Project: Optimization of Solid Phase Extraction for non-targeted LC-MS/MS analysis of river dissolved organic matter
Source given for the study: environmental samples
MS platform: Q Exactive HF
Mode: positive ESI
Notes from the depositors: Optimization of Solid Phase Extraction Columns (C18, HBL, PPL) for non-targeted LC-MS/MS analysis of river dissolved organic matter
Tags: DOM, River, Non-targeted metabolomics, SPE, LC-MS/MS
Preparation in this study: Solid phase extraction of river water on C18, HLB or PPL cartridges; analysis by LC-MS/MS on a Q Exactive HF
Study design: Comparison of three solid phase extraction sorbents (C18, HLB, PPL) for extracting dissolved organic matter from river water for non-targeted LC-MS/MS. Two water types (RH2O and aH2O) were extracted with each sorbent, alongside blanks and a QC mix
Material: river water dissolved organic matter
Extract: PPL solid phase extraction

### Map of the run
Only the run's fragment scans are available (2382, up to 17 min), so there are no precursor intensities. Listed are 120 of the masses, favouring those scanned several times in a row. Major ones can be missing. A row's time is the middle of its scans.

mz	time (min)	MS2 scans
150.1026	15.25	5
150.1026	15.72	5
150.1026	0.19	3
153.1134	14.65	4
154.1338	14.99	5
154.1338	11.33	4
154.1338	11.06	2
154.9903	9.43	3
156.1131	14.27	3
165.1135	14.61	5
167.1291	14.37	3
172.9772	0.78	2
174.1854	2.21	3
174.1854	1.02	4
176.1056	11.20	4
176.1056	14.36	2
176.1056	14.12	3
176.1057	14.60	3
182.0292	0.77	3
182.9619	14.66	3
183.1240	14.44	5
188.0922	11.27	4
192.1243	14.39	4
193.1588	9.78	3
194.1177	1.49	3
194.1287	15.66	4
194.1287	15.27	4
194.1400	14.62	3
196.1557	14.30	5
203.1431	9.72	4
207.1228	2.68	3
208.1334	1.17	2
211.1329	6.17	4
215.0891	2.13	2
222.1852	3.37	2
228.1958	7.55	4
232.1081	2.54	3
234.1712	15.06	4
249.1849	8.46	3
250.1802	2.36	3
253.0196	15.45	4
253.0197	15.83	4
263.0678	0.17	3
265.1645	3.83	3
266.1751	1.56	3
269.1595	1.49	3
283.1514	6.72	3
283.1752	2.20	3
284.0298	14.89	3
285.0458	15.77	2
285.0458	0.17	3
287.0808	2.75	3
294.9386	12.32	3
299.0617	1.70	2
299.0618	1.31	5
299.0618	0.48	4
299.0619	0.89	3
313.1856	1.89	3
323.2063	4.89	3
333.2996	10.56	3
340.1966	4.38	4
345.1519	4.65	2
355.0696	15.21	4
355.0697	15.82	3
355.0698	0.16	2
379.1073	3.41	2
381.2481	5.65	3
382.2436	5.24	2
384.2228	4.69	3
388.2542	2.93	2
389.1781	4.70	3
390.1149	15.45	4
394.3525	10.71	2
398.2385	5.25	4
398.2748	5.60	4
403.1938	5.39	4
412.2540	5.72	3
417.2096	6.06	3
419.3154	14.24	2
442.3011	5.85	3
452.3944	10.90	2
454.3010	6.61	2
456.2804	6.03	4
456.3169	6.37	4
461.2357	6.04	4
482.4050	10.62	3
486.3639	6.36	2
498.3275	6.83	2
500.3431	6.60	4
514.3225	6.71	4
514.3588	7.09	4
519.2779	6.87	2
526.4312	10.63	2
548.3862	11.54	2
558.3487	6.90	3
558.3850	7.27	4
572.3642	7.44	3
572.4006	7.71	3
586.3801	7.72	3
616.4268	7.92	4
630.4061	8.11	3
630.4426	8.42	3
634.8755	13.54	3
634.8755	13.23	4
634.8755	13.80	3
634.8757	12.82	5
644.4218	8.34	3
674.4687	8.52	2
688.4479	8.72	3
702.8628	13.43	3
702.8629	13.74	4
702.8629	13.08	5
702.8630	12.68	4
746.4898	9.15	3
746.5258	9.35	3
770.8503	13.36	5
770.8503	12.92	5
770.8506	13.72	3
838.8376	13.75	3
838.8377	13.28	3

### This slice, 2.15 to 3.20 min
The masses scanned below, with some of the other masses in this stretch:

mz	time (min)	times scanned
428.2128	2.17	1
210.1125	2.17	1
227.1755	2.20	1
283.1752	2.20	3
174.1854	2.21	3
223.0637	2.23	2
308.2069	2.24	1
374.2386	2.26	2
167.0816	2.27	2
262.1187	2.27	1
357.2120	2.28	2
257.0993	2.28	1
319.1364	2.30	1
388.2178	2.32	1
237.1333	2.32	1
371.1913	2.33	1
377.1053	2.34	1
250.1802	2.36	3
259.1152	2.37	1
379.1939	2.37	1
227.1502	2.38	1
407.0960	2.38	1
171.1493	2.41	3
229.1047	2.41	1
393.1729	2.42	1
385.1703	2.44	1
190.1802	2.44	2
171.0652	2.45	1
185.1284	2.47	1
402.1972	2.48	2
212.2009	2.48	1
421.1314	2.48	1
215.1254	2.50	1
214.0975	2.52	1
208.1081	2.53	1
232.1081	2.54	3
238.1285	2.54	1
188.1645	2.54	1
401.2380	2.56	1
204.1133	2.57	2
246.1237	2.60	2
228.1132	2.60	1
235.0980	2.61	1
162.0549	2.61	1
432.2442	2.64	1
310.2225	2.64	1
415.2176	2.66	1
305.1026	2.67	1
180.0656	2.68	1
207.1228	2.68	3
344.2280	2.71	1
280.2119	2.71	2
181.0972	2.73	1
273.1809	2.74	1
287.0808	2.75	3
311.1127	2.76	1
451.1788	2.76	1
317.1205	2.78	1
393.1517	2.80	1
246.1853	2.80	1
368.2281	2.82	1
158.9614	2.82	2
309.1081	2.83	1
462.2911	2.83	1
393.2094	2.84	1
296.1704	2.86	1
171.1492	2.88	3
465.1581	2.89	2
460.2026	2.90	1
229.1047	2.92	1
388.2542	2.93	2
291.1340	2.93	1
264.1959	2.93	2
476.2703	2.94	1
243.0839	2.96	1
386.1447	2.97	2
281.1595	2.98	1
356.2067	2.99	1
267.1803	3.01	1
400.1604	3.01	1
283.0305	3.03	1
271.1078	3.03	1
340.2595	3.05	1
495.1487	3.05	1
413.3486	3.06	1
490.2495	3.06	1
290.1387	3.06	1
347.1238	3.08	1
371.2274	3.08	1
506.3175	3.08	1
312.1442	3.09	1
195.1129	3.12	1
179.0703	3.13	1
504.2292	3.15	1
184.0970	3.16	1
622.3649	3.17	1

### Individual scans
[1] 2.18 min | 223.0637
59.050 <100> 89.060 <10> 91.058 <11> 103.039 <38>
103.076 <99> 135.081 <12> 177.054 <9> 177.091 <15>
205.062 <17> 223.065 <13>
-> By mass alone: 135.081 C9H11O+, 103.076 C5H11O2+, 103.039 C4H7O3+, 89.060 C4H9O2+.

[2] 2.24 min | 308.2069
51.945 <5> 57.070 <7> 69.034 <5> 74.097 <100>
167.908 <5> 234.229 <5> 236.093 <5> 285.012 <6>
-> Best ion formula, uncertain: C14H30NO6+.
Peaks:
57.070 C4H9+
69.034 C4H5O+
74.097 C4H12N+

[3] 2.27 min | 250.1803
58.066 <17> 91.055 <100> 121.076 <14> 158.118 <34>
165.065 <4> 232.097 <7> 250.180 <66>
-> Ion C15H24NO2+, likely [M]+ of C15H24NO2; structure open.
Peaks:
58.066 C3H8N+
91.055 C7H7+
158.118 C8H16NO2+ (C7H8 lost)
250.180 C15H24NO2+ (precursor)
Ranked candidates:
C[N+](C)(CCCCCC(=O)O)Cc1ccccc1 as [M]+ (in silico): 0.21
8-(benzylamino)octanoic acid, O=C(O)CCCCCCCNCc1ccccc1 as [M+H]+: 0.03
other: 0.76

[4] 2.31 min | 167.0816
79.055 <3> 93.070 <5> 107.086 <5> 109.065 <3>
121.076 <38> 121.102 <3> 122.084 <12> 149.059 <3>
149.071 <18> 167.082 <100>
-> Composition C8H11N2O2+; not identified further.
Peaks:
79.055 C6H7+ (C2H4N2O2 lost)
93.070 C7H9+ (CH2N2O2 lost)
109.065 C7H9O+ (CH2N2O lost)
121.076 C7H9N2+ (CH2O2 lost)
122.084 C7H10N2+•
149.071 C8H9N2O+ (H2O lost)
167.082 C8H11N2O2+ (precursor)

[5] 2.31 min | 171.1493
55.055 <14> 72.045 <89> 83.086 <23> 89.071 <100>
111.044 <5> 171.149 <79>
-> Ion C9H19N2O+, likely [M+H]+ of C9H18N2O; structure open.
Peaks:
55.055 C4H7+
72.045 C3H6NO+ (C6H13N lost)
83.086 C6H11+ (C3H8N2O lost)
89.071 C3H9N2O+ (C6H10 lost)
171.149 C9H19N2O+ (precursor)
Ranked candidates for C9H18N2O [M+H]+:
3-Cyclohexyl-1,1-dimethylurea, CN(C)C(=O)NC1CCCCC1: 0.24
other: 0.76

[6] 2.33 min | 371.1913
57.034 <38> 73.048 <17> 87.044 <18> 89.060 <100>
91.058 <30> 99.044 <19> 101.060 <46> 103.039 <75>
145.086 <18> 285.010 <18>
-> Ion C15H31O10+, likely [M+H]+ of C15H30O10; structure open.
Peaks:
57.034 C3H5O+
87.044 C4H7O2+
89.060 C4H9O2+
99.044 C5H7O2+
101.060 C5H9O2+
103.039 C4H7O3+
145.086 C7H13O3+

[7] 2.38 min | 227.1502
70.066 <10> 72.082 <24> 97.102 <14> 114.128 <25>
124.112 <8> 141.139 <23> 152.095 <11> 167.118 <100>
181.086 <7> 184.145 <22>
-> Ion C10H19N4O2+, likely [M+H]+ of C10H18N4O2; structure open.
Peaks:
70.066 C4H8N+
72.082 C4H10N+
97.102 C7H13+
114.128 C7H16N+
124.112 C8H14N+
141.139 C8H17N2+ (C2H2N2O2 lost)
152.095 C8H12N2O+•
167.118 C9H15N2O+ (CH4N2O lost)
184.145 C9H18N3O+ (HNCO lost)

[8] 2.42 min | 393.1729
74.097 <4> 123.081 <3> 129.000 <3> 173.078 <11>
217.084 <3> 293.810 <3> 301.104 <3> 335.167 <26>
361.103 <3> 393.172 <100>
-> Ion C15H30NaO10+, likely [M+Na]+ of C15H30O10; structure open. Another ion of the same compound would help confirm this.
Peaks:
123.081 C8H11O+
173.078 C6H14NaO4+
335.167 C13H28NaO8+ (C2H2O2 lost)
393.172 C15H30NaO10+ (precursor)

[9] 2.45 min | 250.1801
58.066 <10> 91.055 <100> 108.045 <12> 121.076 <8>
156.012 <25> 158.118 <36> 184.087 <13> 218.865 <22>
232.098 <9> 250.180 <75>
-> Ion C15H24NO2+, likely [M]+ of C15H24NO2; structure open.
Peaks:
58.066 C3H8N+
91.055 C7H7+
108.045 C6H6NO+
158.118 C8H16NO2+ (C7H8 lost)
250.180 C15H24NO2+ (precursor)
Ranked candidates for C15H24NO2 [M]+:
C[N+](C)(CCCCCC(=O)O)Cc1ccccc1 (in silico): 0.15
other: 0.85

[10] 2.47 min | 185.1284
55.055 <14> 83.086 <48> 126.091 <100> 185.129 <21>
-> Composition C9H17N2O2+; not identified further.
Peaks:
55.055 C4H7+
83.086 C6H11+
126.091 C7H12NO+ (C2H5NO lost)
185.129 C9H17N2O2+ (precursor)

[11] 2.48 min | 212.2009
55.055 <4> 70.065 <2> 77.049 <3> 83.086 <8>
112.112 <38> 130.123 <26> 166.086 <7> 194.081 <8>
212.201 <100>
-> Ion C13H26NO+, likely [M+H]+ of C13H25NO; structure open.
Peaks:
55.055 C4H7+
70.065 C4H8N+
83.086 C6H11+
112.112 C7H14N+
130.123 C7H16NO+ (C6H10 lost)
212.201 C13H26NO+ (precursor)
Ranked candidates for C13H25NO [M+H]+:
N-cyclohexyl-N-methylcyclohexanamine oxide, C[N+]([O-])(C1CCCCC1)C1CCCCC1 (in silico): 0.09
2-[cyclohexyl(methyl)amino]cyclohexan-1-ol, CN(C1CCCCC1)C1CCCCC1O: 0.07
other: 0.84

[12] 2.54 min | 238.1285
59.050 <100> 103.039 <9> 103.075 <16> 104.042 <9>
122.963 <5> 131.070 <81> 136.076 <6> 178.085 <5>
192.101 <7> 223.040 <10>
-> Ion C9H20NO6+, likely [M+NH4]+ of C9H16O6; structure open.
Peaks:
59.050 C3H7O+
103.039 C4H7O3+
103.075 C5H11O2+
131.070 C6H11O3+

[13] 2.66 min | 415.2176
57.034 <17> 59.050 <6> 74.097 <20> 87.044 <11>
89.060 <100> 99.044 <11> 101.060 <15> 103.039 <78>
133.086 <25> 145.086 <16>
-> Ion C17H35O11+, likely [M+H]+ of C17H34O11; structure open.
Peaks:
57.034 C3H5O+
59.050 C3H7O+
87.044 C4H7O2+
89.060 C4H9O2+
99.044 C5H7O2+
101.060 C5H9O2+
103.039 C4H7O3+
133.086 C6H13O3+
145.086 C7H13O3+

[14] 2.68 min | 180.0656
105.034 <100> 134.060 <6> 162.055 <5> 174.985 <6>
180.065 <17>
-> Composition C9H10NO3+; not identified further.
Peaks:
105.034 C7H5O+ (C2H5NO2 lost)
134.060 C8H8NO+ (CH2O2 lost)
162.055 C9H8NO2+ (H2O lost)
180.065 C9H10NO3+ (precursor)

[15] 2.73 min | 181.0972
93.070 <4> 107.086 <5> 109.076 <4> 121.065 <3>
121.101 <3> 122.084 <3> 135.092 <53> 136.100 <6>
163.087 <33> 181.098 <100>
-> Composition C9H13N2O2+; not identified further.
Peaks:
93.070 C7H9+ (C2H4N2O2 lost)
107.086 C8H11+ (CH2N2O2 lost)
109.076 C6H9N2+ (C3H4O2 lost)
121.065 C8H9O+ (CH4N2O lost)
135.092 C8H11N2+ (CH2O2 lost)
136.100 C8H12N2+•
163.087 C9H11N2O+ (H2O lost)
181.098 C9H13N2O2+ (precursor)

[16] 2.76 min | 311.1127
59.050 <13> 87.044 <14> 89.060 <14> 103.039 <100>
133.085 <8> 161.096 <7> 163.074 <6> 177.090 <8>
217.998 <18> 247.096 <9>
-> Ion C15H19O7+, likely [M+H]+ of C15H18O7; structure open.
Peaks:
59.050 C3H7O+
87.044 C4H7O2+
89.060 C4H9O2+
103.039 C4H7O3+
133.085 C6H13O3+
161.096 C11H13O+
247.096 C14H15O4+ (CH2O2 + H2O lost)

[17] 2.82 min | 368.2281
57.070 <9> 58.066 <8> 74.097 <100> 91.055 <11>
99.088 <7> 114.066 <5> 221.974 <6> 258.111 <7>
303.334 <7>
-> By mass alone: 114.066 C4H8N3O+, 91.055 C7H7+, 58.066 C3H8N+.

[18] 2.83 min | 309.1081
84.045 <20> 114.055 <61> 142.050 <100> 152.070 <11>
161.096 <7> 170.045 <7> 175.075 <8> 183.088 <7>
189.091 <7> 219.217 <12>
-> Best ion formula, uncertain: C14H17N2O6+. The call may need more than this one scan.
Peaks:
84.045 C4H6NO+
114.055 C5H8NO2+
142.050 C6H8NO3+
152.070 C8H10NO2+
161.096 C11H13O+
170.045 C7H8NO4+
189.091 C12H13O2+

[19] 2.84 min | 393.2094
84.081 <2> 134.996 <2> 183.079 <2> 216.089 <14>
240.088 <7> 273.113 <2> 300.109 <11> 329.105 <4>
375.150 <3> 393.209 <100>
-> By mass alone: 84.081 C5H10N+.

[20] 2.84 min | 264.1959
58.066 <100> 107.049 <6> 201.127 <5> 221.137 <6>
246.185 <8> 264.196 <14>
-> C16H25NO2, seen as [M+H]+. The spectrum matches Desvenlafaxine, CN(C)CC(c1ccc(O)cc1)C1(O)CCCCC1 (MSI level 2).
Peaks:
58.066 C3H8N+ dimethyliminium
107.049 C7H7O+
246.185 C16H24NO+ (H2O lost)
264.196 C16H26NO2+ (precursor)

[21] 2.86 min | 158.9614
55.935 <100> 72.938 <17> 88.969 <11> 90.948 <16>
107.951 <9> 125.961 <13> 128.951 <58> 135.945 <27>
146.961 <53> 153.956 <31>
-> Likely salt cluster ion.

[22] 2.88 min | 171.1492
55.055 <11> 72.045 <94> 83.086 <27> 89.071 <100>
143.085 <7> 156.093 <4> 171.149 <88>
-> Ion C9H19N2O+, likely [M+H]+ of C9H18N2O; structure open.
Peaks:
55.055 C4H7+
72.045 C3H6NO+ (C6H13N lost)
83.086 C6H11+ (C3H8N2O lost)
89.071 C3H9N2O+ (C6H10 lost)
171.149 C9H19N2O+ (precursor)
Ranked candidates for C9H18N2O [M+H]+:
3-Cyclohexyl-1,1-dimethylurea, CN(C)C(=O)NC1CCCCC1: 0.23
other: 0.77

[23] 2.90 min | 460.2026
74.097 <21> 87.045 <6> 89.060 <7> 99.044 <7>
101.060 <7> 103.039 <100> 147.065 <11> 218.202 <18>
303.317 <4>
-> Best ion formula, uncertain: C17H34NO13+.
Peaks:
87.045 C4H7O2+
89.060 C4H9O2+
99.044 C5H7O2+
101.060 C5H9O2+
103.039 C4H7O3+
147.065 C6H11O4+

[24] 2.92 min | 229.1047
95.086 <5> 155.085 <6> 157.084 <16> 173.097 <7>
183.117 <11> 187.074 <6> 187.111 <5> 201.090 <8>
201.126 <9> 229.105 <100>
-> Ion C9H18NaO5+, likely [M+Na]+ of C9H18O5; structure open.

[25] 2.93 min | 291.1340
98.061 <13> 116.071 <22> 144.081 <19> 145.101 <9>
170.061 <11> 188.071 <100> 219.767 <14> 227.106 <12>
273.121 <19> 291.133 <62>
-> Ion C15H19N2O4+, likely [M+H]+ of C15H18N2O4; structure open.
Peaks:
98.061 C5H8NO+
116.071 C5H10NO2+
144.081 C10H10N+
145.101 C11H13+
170.061 C11H8NO+
188.071 C11H10NO2+
291.133 C15H19N2O4+ (precursor)

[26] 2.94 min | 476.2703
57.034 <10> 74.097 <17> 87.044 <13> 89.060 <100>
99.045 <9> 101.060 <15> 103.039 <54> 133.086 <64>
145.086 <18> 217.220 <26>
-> Ion C19H42NO12+, likely [M+NH4]+ of C19H38O12; structure open.
Peaks:
57.034 C3H5O+
87.044 C4H7O2+
89.060 C4H9O2+
99.045 C5H7O2+
101.060 C5H9O2+
103.039 C4H7O3+
133.086 C6H13O3+
145.086 C7H13O3+

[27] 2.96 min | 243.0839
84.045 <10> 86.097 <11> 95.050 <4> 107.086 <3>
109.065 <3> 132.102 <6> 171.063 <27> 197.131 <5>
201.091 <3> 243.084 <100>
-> By mass alone: 84.045 C4H6NO+.

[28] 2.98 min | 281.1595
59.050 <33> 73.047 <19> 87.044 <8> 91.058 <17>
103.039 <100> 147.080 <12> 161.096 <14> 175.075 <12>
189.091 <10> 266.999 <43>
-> Ion C12H25O7+, likely [M+H]+ of C12H24O7; structure open.
Peaks:
59.050 C3H7O+
87.044 C4H7O2+
103.039 C4H7O3+
147.080 C10H11O+
161.096 C11H13O+

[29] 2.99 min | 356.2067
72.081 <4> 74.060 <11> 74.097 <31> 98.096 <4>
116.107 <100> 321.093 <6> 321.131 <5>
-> Ion C18H30NO6+, likely [M+H]+ of C18H29NO6; structure open.
Peaks:
72.081 C4H10N+
74.060 C3H8NO+
74.097 C4H12N+
98.096 C6H12N+
116.107 C6H14NO+
Ranked candidates for C18H29NO6 [M+H]+:
CC(C)NCC(O)COc1ccc(COCCOC(C)C(=O)O)cc1: 0.18
other: 0.82

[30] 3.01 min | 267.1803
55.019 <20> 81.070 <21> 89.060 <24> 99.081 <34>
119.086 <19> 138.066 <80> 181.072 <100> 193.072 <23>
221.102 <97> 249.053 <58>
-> Best ion formula, uncertain: C12H27O6+. A better scan would help confirm this.

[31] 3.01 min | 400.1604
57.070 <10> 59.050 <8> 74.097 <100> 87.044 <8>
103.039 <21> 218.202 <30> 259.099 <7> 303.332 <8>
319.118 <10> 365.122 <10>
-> Best ion formula, uncertain: C18H26NO9+. A better scan would help confirm this.
Peaks:
57.070 C4H9+
59.050 C3H7O+
74.097 C4H12N+
87.044 C4H7O2+
103.039 C4H7O3+
319.118 C17H19O6+

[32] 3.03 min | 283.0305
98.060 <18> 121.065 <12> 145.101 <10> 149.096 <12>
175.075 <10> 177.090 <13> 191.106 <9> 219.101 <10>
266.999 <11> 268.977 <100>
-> Likely inorganic or metal-containing ion. A better scan would help confirm this.

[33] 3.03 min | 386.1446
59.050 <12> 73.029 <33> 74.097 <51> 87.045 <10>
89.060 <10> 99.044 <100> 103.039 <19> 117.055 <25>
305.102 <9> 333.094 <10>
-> Best ion formula, uncertain: C17H24NO9+.
Peaks:
59.050 C3H7O+
73.029 C3H5O2+
87.045 C4H7O2+
89.060 C4H9O2+
99.044 C5H7O2+
103.039 C4H7O3+
117.055 C5H9O3+
305.102 C16H17O6+

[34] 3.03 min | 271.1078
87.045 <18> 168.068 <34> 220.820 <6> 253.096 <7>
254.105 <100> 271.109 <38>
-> Composition C15H15N2O3+; not identified further.
Peaks:
87.045 C4H7O2+
168.068 C11H8N2+•
254.105 C15H14N2O2+•
271.109 C15H15N2O3+ (precursor)

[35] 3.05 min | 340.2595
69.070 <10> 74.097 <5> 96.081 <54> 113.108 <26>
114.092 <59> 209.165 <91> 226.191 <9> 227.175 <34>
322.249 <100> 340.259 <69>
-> Composition C18H34N3O3+; not identified further. Likely class: Lactams.
Peaks:
69.070 C5H9+
74.097 C4H12N+
96.081 C6H10N+
113.108 C6H13N2+
114.092 C6H12NO+
209.165 C12H21N2O+
226.191 C12H24N3O+
227.175 C12H23N2O2+
322.249 C18H32N3O2+ (H2O lost)
340.259 C18H34N3O3+ (precursor)

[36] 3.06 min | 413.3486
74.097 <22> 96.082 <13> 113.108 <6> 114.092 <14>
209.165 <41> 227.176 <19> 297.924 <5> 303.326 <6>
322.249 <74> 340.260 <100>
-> Candidate ion formulas, none certain: C22H45N4O3+, score 0.22. By mass alone: 114.092 C6H12NO+, 74.097 C4H12N+.

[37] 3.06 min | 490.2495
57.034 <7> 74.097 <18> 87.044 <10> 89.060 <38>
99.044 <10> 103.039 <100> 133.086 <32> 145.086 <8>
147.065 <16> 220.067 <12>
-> Ion C19H40NO13+, likely [M+NH4]+ of C19H36O13; structure open.
Peaks:
57.034 C3H5O+
87.044 C4H7O2+
89.060 C4H9O2+
99.044 C5H7O2+
103.039 C4H7O3+
133.086 C6H13O3+
145.086 C7H13O3+
147.065 C6H11O4+

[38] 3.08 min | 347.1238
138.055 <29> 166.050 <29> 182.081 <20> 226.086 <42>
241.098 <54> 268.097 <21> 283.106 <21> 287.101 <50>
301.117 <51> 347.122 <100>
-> Ion C17H19N2O6+, likely [M+H]+ of C17H18N2O6; structure open.
Peaks:
138.055 C7H8NO2+
166.050 C8H8NO3+
182.081 C9H12NO3+
226.086 C14H12NO2+
241.098 C14H13N2O2+
268.097 C16H14NO3+ (CH5NO3 lost)
347.122 C17H19N2O6+ (precursor)

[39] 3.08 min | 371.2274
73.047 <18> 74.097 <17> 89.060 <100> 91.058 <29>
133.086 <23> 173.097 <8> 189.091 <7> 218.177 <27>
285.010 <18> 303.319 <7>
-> [M+H]+ of C16H34O9, probably Octaethylene glycol, OCCOCCOCCOCCOCCOCCOCCOCCO.
Peaks:
89.060 C4H9O2+ from *CCOCCO
133.086 C6H13O3+ from *CCOCCOCCO
173.097 C12H13O+
189.091 C12H13O2+
Ranked candidates for C16H34O9 [M+H]+:
Octaethylene glycol, OCCOCCOCCOCCOCCOCCOCCOCCO: 0.72
other: 0.28

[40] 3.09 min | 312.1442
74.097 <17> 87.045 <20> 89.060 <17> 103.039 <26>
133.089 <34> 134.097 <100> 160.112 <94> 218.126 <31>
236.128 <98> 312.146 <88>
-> Composition C15H22NO6+; not identified further. Likely class: Benzene and substituted derivatives.
Peaks:
74.097 C4H12N+
87.045 C4H7O2+
89.060 C4H9O2+
103.039 C4H7O3+
133.089 C9H11N+•
134.097 C9H12N+
160.112 C11H14N+
236.128 C13H18NO3+ (C2H4O3 lost)
312.146 C15H22NO6+ (precursor)

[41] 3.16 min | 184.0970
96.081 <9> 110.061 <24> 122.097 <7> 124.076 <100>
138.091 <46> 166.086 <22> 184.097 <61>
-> Ion C9H14NO3+, likely [M+H]+ of C9H13NO3; structure open.
Peaks:
96.081 C6H10N+ (C3H4O3 lost)
110.061 C6H8NO+ (C3H6O2 lost)
122.097 C8H12N+ (CH2O3 lost)
124.076 C7H10NO+ (C2H4O2 lost)
138.091 C8H12NO+ (CH2O2 lost)
166.086 C9H12NO2+ (H2O lost)
184.097 C9H14NO3+ (precursor)
Ranked candidates for C9H13NO3 [M+H]+:
CC1(C)OC(=O)C2C(=O)NCCC21: 0.07
O=C(O)CC12CCCN1C(=O)CC2 (in silico): 0.04
other: 0.89

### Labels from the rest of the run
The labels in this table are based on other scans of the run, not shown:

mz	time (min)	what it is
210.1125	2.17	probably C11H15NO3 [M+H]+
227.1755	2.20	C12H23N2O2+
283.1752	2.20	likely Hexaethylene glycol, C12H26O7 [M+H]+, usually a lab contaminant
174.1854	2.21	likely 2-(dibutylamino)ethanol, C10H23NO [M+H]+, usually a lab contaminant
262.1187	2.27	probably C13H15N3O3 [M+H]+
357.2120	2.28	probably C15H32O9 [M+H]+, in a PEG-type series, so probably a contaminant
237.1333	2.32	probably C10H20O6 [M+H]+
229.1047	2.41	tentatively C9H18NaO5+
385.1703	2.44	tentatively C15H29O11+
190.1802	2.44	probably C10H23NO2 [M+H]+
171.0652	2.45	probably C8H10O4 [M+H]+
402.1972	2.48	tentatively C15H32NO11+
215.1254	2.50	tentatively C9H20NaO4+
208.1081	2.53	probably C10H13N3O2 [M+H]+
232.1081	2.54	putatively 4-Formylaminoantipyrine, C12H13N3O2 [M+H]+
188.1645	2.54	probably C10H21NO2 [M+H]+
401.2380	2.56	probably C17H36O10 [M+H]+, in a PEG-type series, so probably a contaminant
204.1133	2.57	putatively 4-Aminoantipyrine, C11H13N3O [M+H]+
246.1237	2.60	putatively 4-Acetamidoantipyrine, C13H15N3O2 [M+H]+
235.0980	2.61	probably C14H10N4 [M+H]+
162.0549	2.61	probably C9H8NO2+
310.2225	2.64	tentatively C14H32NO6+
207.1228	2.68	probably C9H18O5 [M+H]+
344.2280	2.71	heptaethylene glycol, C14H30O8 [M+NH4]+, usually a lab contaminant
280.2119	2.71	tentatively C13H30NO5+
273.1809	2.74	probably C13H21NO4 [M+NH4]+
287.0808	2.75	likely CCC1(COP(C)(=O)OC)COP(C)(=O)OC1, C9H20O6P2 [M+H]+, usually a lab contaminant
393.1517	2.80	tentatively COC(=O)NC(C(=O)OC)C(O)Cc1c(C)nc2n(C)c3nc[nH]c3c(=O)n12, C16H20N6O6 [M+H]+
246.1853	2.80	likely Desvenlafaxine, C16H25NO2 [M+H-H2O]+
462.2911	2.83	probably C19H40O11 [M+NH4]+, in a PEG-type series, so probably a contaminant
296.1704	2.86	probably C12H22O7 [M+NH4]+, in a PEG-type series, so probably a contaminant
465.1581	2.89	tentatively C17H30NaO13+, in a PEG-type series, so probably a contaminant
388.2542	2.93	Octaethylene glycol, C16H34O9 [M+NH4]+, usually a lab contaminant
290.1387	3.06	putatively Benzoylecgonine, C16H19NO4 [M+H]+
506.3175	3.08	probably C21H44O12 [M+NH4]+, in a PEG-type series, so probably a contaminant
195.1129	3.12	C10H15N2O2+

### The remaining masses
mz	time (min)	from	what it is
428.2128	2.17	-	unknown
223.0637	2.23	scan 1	unknown
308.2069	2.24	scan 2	tentatively C14H30NO6+
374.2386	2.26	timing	probably [M+NH4]+ of the molecule that gives 357.2120 (C15H32O9), in a PEG-type series, so probably a contaminant
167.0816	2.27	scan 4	C8H11N2O2+
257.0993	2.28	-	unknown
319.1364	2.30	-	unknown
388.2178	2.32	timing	probably [M+NH4]+ of the molecule that gives 371.1913 (C15H30O10)
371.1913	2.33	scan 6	probably C15H30O10 [M+H]+
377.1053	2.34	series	probably a PEG-type polymer or detergent, one of a series with steps of C2H4O
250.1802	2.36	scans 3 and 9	probably C15H24NO2 [M]+
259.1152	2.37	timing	probably [M+Na]+ of the molecule that gives 237.1333 (C10H20O6)
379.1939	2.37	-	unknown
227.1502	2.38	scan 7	probably C10H18N4O2 [M+H]+
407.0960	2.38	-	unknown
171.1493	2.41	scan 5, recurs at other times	probably C9H18N2O [M+H]+ (perhaps background, or a peak's tail)
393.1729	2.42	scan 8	probably C15H30O10 [M+Na]+
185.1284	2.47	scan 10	C9H17N2O2+
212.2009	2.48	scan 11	probably C13H25NO [M+H]+
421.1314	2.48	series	probably a PEG-type polymer or detergent, one of a series with steps of C2H4O
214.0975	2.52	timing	probably [M+H-H2O]+ of the molecule that gives 232.1081 (putatively 4-Formylaminoantipyrine)
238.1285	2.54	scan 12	probably C9H16O6 [M+NH4]+
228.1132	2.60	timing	probably [M+H-H2O]+ of the molecule that gives 246.1237 (putatively 4-Acetamidoantipyrine)
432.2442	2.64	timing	probably [M+NH4]+ of the molecule that gives 415.2176 (C17H34O11)
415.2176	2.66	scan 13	probably C17H34O11 [M+H]+
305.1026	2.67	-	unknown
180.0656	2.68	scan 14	C9H10NO3+
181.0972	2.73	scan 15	C9H13N2O2+
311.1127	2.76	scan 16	probably C15H18O7 [M+H]+
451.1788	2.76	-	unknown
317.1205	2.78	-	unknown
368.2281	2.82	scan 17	unknown
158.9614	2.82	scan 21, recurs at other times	probably a salt cluster ion (perhaps background, or a peak's tail)
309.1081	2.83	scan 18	tentatively C14H17N2O6+
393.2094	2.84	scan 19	unknown
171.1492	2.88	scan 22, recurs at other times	probably C9H18N2O [M+H]+ (perhaps background, or a peak's tail)
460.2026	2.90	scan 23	tentatively C17H34NO13+
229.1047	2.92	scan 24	probably C9H18O5 [M+Na]+
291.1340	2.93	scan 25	probably C15H18N2O4 [M+H]+
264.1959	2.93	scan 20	putatively Desvenlafaxine, C16H25NO2 [M+H]+
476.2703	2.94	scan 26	probably C19H38O12 [M+NH4]+
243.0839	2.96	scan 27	unknown
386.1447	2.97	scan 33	tentatively C17H24NO9+
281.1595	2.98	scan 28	probably C12H24O7 [M+H]+
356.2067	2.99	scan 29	probably C18H29NO6 [M+H]+
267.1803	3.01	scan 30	tentatively C12H27O6+
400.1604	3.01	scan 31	tentatively C18H26NO9+
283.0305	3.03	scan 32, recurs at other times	probably an inorganic or metal-containing ion (perhaps background, or a peak's tail)
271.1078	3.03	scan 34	C15H15N2O3+
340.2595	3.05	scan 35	C18H34N3O3+
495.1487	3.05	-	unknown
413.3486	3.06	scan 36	unknown
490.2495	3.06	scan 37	probably C19H36O13 [M+NH4]+
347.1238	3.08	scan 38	probably C17H18N2O6 [M+H]+
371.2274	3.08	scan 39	likely Octaethylene glycol, C16H34O9 [M+H]+, usually a lab contaminant
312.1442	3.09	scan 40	C15H22NO6+
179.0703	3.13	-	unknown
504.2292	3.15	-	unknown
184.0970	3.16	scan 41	probably C9H13NO3 [M+H]+
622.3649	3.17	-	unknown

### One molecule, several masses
- At 2.28 min, 2 masses probably come from one molecule, C15H32O9, in a PEG-type series, so probably a contaminant: 357.2120 [M+H]+ and 374.2386 [M+NH4]+.
- At 2.32 min, 2 masses probably come from one molecule, C10H20O6: 237.1333 [M+H]+ and 259.1152 [M+Na]+.
- At 2.33 min, 2 masses probably come from one molecule, C15H30O10: 371.1913 [M+H]+ and 388.2178 [M+NH4]+.
- At 2.54 min, 2 masses probably come from one molecule, putatively 4-Formylaminoantipyrine (C12H13N3O2): 232.1081 [M+H]+ and 214.0975 [M+H-H2O]+.
- At 2.60 min, 2 masses probably come from one molecule, putatively 4-Acetamidoantipyrine (C13H15N3O2): 246.1237 [M+H]+ and 228.1132 [M+H-H2O]+.
- At 2.66 min, 2 masses probably come from one molecule, C17H34O11: 415.2176 [M+H]+ and 432.2442 [M+NH4]+.